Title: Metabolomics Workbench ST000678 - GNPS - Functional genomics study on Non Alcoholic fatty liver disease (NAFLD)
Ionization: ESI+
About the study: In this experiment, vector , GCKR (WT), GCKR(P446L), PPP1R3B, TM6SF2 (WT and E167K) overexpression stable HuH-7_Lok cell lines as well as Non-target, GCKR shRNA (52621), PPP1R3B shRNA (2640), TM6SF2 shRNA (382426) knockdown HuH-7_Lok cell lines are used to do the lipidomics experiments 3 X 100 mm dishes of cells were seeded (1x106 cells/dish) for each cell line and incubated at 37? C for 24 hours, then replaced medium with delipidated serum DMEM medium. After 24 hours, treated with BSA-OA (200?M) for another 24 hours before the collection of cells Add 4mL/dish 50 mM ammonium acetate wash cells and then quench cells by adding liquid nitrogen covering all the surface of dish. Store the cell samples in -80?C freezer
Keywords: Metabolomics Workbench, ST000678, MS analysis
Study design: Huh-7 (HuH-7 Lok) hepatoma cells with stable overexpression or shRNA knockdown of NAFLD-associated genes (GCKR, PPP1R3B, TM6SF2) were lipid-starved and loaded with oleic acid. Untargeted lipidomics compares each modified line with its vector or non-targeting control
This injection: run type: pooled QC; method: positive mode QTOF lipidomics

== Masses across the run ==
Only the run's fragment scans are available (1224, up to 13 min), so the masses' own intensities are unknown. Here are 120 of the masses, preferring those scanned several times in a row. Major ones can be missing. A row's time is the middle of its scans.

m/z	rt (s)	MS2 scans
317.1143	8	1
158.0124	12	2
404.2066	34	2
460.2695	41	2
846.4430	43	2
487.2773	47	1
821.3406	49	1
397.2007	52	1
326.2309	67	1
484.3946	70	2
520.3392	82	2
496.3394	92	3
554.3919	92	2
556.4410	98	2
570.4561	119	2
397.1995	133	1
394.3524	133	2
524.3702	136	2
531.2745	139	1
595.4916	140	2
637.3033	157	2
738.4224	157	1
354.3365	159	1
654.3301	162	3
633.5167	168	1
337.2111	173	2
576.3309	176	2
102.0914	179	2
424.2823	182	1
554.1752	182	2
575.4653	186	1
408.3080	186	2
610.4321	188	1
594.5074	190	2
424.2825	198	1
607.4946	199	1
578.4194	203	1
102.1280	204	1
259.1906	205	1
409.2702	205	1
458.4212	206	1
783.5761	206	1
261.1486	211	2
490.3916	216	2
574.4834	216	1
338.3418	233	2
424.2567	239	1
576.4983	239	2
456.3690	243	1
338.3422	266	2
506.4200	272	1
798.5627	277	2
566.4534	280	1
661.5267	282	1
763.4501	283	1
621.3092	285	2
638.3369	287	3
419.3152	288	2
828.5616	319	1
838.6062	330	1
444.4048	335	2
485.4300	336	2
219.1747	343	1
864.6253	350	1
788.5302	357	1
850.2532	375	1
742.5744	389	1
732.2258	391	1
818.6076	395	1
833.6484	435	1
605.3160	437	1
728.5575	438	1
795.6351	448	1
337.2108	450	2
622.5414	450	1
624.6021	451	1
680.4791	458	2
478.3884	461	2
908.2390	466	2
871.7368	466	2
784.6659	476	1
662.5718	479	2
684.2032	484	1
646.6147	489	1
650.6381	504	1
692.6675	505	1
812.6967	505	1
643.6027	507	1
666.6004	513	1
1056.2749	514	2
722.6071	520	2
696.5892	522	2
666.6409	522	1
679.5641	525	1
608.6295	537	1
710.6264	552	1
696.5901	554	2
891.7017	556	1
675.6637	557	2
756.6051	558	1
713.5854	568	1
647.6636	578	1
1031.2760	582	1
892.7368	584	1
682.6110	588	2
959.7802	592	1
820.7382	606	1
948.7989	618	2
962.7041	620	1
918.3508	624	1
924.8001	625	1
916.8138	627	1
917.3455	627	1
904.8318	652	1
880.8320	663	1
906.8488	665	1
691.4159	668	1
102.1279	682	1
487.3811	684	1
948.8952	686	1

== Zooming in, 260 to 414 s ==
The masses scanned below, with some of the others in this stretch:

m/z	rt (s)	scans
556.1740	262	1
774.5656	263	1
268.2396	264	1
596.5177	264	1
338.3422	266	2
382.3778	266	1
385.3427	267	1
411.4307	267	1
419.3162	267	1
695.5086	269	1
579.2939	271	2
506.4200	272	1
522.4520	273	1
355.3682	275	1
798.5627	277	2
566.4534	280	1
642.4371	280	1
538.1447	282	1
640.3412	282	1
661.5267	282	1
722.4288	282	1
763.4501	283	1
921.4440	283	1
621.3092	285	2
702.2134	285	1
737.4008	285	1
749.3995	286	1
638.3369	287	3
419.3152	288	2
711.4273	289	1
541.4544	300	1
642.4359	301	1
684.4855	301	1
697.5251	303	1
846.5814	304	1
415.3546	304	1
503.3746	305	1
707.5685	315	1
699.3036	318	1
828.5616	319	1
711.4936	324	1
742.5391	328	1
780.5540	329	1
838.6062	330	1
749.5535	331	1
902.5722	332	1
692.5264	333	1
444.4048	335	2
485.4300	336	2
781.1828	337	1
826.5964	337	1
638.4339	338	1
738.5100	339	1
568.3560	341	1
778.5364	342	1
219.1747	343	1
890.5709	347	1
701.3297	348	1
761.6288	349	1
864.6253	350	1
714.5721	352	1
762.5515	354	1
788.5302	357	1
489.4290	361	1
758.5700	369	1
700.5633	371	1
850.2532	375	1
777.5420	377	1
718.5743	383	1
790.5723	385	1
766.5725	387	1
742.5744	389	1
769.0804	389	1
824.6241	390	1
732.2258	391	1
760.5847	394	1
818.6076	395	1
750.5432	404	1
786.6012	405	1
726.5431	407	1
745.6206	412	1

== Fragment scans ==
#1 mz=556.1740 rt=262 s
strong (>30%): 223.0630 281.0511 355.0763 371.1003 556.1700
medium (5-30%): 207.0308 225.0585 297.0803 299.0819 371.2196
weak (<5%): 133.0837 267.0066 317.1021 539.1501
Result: Reads as siloxane background ion. Confidence 0.95.

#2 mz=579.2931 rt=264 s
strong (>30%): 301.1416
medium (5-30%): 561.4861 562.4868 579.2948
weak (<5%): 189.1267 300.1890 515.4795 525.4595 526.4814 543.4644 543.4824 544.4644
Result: Tentative composition C32H44NaO8+. A better scan would help confirm this. Confidence 0.69.

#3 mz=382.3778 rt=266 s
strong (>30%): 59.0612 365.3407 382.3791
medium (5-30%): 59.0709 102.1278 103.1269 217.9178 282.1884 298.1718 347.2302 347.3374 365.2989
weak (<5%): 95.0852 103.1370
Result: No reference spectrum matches. Formula candidates: C23H48N3O+ 0.25. Fragments with one fitting formula: 102.1278 C6H16N+, 59.0612 C2H7N2+.

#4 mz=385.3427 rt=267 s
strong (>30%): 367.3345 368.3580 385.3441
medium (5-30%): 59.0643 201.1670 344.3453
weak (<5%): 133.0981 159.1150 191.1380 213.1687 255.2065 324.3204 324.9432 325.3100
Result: Tentative composition C22H45N2O3+.

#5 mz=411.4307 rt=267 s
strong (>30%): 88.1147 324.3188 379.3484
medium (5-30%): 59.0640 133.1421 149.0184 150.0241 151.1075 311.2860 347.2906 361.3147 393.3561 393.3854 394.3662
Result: Tentative composition C26H55N2O+.

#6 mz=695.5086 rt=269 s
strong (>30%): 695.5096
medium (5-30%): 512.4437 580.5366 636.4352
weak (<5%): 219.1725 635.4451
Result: [M+Na]+ of SM 32:2;O2, C37H73N2O6P. Confidence 0.96.
Assigned peaks: 695.5096: precursor; 636.4352: C34H64NNaO6P+ (C3H9N lost)

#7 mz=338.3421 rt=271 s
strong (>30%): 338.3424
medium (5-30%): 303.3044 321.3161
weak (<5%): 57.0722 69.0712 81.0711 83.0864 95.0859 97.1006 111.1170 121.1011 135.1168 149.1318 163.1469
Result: The ion is C22H44NO+. Confidence 1.00. Likely class: Fatty Acyls.
Assigned peaks: 338.3424: precursor; 321.3161: C22H41O+ (NH3 lost); 303.3044: C22H39+ (H2O + NH3 lost); 149.1318: C11H17+; 135.1168: C10H15+; 121.1011: C9H13+; 111.1170: C8H15+; 97.1006: C7H13+; 95.0859: C7H11+; 83.0864: C6H11+

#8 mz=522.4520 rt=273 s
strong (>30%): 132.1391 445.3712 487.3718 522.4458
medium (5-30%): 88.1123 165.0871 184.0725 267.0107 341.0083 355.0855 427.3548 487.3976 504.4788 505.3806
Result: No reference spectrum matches. Formula: undetermined. Fragments with one fitting formula: 132.1391 C7H18NO+, 88.1123 C5H14N+.

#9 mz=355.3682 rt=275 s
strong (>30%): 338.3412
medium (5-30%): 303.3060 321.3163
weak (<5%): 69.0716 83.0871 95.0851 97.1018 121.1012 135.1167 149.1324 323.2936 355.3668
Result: Tentative composition C22H47N2O+. Confidence 0.81.
Assigned peaks: 355.3668: precursor; 338.3412: C22H44NO+ (NH3 lost)

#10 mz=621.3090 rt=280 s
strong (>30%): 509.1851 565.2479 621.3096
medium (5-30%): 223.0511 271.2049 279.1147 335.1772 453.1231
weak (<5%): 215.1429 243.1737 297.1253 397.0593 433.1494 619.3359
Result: Ion C33H51O7P2+, likely [M+H]+ of C33H50O7P2; structure open. Confidence 0.94. Likely class: Benzene and substituted derivatives.
Assigned peaks: 621.3096: precursor; 565.2479: C29H43O7P2+ (C4H8 lost); 509.1851: C25H35O7P2+; 453.1231: C21H27O7P2+; 397.0593: C17H19O7P2+; 335.1772: C19H28O3P+; 279.1147: C15H20O3P+; 271.2049: C19H27O+; 223.0511: C11H12O3P+; 215.1429: C15H19O+

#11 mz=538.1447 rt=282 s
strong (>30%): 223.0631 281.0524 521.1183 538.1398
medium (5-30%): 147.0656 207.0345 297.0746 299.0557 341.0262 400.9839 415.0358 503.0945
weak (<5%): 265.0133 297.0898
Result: Reads as siloxane background ion. Confidence 0.95.

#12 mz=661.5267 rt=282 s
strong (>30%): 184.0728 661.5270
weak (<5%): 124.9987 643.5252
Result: Ion C36H74N2O6P+, likely [M+H]+ of C36H73N2O6P; structure open. Confidence 0.99. Likely class: Sphingolipids.
Assigned peaks: 661.5270: precursor; 184.0728: C5H15NO4P+

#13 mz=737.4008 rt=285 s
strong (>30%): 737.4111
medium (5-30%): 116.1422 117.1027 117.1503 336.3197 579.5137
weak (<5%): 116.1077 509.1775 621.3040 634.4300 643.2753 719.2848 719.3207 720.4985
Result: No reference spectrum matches. Formula: undetermined. Fragments with one fitting formula: 117.1027 C5H13N2O+, 116.1077 C6H14NO+.

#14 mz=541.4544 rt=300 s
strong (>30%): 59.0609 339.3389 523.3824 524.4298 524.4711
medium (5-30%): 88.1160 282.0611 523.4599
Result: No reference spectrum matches. Formula: undetermined. Precursor loses NH3 to 524.4298. Fragments with one fitting formula: 59.0609 C2H7N2+.

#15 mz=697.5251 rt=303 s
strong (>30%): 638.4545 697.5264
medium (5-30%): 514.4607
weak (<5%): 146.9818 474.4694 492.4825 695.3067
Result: [M+Na]+ of SM 32:1;O2, C37H75N2O6P. Confidence 0.96.
Assigned peaks: 697.5264: precursor; 638.4545: C34H66NNaO6P+ (C3H9N lost)

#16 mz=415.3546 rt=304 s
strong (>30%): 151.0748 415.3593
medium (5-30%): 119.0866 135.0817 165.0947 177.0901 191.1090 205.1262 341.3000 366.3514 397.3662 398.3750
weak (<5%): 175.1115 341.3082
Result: Tentative composition C28H47O2+. The call may need more than this one scan.

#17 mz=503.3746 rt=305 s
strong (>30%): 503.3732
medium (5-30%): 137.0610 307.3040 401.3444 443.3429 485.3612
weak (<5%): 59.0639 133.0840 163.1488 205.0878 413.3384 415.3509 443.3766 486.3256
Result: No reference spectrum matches. Formula: undetermined. Fragments with one fitting formula: 163.1488 C12H19+.

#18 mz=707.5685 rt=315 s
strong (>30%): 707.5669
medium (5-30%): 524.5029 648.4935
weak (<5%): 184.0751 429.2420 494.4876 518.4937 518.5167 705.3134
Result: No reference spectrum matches. Formula candidates: C38H80N2O7P+ 0.21. Precursor loses C3H9N to 648.4935.

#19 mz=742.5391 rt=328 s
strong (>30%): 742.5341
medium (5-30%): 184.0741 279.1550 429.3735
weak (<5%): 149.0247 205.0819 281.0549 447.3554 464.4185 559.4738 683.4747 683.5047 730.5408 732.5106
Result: The ion is C41H77NO8P+. Confidence 0.91. Likely class: Glycerophospholipids.
Assigned peaks: 742.5341: precursor; 683.5047: C39H72O7P+ (C2H5NO lost); 559.4738: C36H63O4+; 429.3735: C29H49O2+; 184.0741: C5H15NO4P+

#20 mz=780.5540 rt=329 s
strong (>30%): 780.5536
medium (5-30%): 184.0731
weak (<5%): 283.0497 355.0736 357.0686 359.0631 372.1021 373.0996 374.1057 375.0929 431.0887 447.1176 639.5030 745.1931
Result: [M+H]+ of PC 36:5, C44H78NO8P (rule-based lipid annotation).
Assigned peaks: 780.5536: precursor; 184.0731: C5H15NO4P+

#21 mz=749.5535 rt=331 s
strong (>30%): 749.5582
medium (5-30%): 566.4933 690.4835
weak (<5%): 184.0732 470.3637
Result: Ion C41H79N2NaO6P+, likely [M+Na]+ of C41H79N2O6P; structure open. Confidence 0.99. Likely class: Sphingolipids.
Assigned peaks: 749.5582: precursor; 690.4835: C38H70NNaO6P+ (C3H9N lost)

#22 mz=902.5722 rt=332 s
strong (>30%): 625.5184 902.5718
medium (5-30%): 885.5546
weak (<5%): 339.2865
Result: Ion C47H85NO13P+, likely [M+NH4]+ of C47H81O13P; structure open. Confidence 1.00. Likely class: Glycerophospholipids.

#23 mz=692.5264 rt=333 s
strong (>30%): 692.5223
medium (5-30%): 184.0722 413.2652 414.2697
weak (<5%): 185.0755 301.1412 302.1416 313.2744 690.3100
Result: A weak lead: PC 29:0, C37H74NO8P, [M+H]+. Confidence 0.65.
Assigned peaks: 692.5223: precursor; 413.2652: C19H42O7P+; 301.1412: C11H26O7P+; 184.0722: C5H15NO4P+

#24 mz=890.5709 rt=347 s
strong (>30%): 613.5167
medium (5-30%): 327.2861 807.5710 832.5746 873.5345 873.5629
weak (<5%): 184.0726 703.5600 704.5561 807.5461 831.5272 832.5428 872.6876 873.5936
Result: phosphatidylinositol; PI 37:4; C46H81O13P; [M+NH4]+. Sum composition; the individual chains are not resolved.
Assigned peaks: 807.5710: C43H84O11P+ (C3HNO2 lost); 613.5167: C40H69O4+

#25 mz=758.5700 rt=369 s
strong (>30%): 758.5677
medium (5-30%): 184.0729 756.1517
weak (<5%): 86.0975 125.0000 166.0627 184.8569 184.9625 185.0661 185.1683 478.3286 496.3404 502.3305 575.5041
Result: Lipid: PC 34:2 (C42H80NO8P, [M+H]+). Only the total of carbons and double bonds is known.
Assigned peaks: 758.5677: precursor; 496.3404: C24H51NO7P+; 184.0729: C5H15NO4P+; 125.0000: C2H6O4P+

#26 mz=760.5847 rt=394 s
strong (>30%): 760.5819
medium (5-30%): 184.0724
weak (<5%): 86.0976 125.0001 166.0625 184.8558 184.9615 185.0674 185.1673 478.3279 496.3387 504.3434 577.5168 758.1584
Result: [M+H]+ of PC 34:1, C42H82NO8P (rule-based lipid annotation). Sum composition; the individual chains are not resolved.
Assigned peaks: 760.5819: precursor; 496.3387: C24H51NO7P+; 184.0724: C5H15NO4P+; 125.0001: C2H6O4P+

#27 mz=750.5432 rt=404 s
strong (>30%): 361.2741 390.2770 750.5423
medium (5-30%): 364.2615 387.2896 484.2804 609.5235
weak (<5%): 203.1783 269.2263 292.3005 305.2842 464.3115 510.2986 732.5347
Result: Ion C43H77NO7P+, likely [M+H]+ of C43H76NO7P; structure open. Confidence 0.99. Likely class: Glycerophospholipids.
Assigned peaks: 750.5423: precursor; 732.5347: C43H75NO6P+ (H2O lost); 609.5235: C41H69O3+; 484.2804: C25H43NO6P+; 387.2896: C25H39O3+; 361.2741: C23H37O3+; 203.1783: C15H23+

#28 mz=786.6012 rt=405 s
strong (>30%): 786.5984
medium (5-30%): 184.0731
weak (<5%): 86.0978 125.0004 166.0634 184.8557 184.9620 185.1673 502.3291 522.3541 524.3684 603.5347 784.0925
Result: [M+H]+ of PC 36:2, C44H84NO8P (rule-based lipid annotation).
Assigned peaks: 786.5984: precursor; 524.3684: C26H55NO7P+; 184.0731: C5H15NO4P+; 125.0004: C2H6O4P+

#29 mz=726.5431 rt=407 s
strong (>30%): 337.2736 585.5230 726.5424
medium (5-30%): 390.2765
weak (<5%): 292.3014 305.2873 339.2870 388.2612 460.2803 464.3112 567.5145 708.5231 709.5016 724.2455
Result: [M+H]+ of PE O-36:4, C41H76NO7P. Confidence 0.99.
Assigned peaks: 726.5424: precursor; 585.5230: C39H69O3+; 460.2803: C23H43NO6P+; 390.2765: C20H41NO4P+; 337.2736: C21H37O3+; 292.3014: C20H38N+

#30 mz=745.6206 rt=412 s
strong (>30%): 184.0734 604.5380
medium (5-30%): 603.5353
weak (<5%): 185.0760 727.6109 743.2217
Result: Level 3: SM 37:1;O2 | C42H85N2O6P | [M+H]+. Only the total of carbons and double bonds is known.
Assigned peaks: 184.0734: C5H15NO4P+

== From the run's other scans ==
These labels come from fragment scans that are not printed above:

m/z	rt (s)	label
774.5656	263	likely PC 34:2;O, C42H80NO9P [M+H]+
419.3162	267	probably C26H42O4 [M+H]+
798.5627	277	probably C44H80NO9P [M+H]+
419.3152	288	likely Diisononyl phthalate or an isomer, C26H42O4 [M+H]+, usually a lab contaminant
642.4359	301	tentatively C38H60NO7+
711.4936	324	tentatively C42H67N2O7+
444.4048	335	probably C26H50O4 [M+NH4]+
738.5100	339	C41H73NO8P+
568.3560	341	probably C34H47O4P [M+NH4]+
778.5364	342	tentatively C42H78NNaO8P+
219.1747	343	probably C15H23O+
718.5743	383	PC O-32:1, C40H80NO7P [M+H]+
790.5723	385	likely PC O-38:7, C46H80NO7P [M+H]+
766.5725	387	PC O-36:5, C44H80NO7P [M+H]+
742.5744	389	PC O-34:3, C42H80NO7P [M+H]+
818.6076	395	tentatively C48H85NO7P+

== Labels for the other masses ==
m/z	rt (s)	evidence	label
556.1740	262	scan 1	probably a siloxane background ion
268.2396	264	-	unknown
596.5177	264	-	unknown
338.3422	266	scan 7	C22H44NO+
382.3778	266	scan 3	unknown
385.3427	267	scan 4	tentatively C22H45N2O3+
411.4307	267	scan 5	tentatively C26H55N2O+
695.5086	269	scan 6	SM 32:2;O2, C37H73N2O6P [M+Na]+
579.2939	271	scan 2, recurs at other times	tentatively C32H44NaO8+ (perhaps background, or a peak's tail)
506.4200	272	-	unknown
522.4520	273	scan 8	unknown
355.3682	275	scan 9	tentatively C22H47N2O+
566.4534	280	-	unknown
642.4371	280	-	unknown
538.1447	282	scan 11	probably a siloxane background ion
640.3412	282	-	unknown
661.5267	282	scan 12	probably C36H73N2O6P [M+H]+
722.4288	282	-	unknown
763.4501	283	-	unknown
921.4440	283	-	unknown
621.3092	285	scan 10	probably C33H50O7P2 [M+H]+
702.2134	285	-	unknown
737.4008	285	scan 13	unknown
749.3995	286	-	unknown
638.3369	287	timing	probably [M+NH4]+ of the molecule that gives 621.3092 (C33H50O7P2)
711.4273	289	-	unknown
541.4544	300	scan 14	unknown
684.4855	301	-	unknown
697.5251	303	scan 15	SM 32:1;O2, C37H75N2O6P [M+Na]+
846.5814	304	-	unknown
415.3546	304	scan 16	tentatively C28H47O2+
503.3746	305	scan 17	unknown
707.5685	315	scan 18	unknown
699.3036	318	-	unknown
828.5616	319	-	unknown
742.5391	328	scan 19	C41H77NO8P+
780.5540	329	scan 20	PC 36:5, C44H78NO8P [M+H]+
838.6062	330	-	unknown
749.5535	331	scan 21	probably C41H79N2O6P [M+Na]+
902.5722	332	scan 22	probably C47H81O13P [M+NH4]+
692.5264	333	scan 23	tentatively PC 29:0, C37H74NO8P [M+H]+
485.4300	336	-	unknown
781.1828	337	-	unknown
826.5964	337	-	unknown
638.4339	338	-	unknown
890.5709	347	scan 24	PI 37:4, C46H81O13P [M+NH4]+
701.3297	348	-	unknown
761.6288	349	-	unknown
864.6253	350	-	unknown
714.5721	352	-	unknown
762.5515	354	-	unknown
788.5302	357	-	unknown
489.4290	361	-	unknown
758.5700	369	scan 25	PC 34:2, C42H80NO8P [M+H]+
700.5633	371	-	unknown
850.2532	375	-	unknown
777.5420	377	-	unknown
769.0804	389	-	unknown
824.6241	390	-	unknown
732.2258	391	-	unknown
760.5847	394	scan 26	PC 34:1, C42H82NO8P [M+H]+
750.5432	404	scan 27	probably C43H76NO7P [M+H]+
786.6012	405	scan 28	PC 36:2, C44H84NO8P [M+H]+
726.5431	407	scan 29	PE O-36:4, C41H76NO7P [M+H]+
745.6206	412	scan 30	SM 37:1;O2, C42H85N2O6P [M+H]+

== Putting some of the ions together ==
- At 285 s, 2 masses probably come from one molecule, C33H50O7P2: 621.3092 [M+H]+ and 638.3369 [M+NH4]+.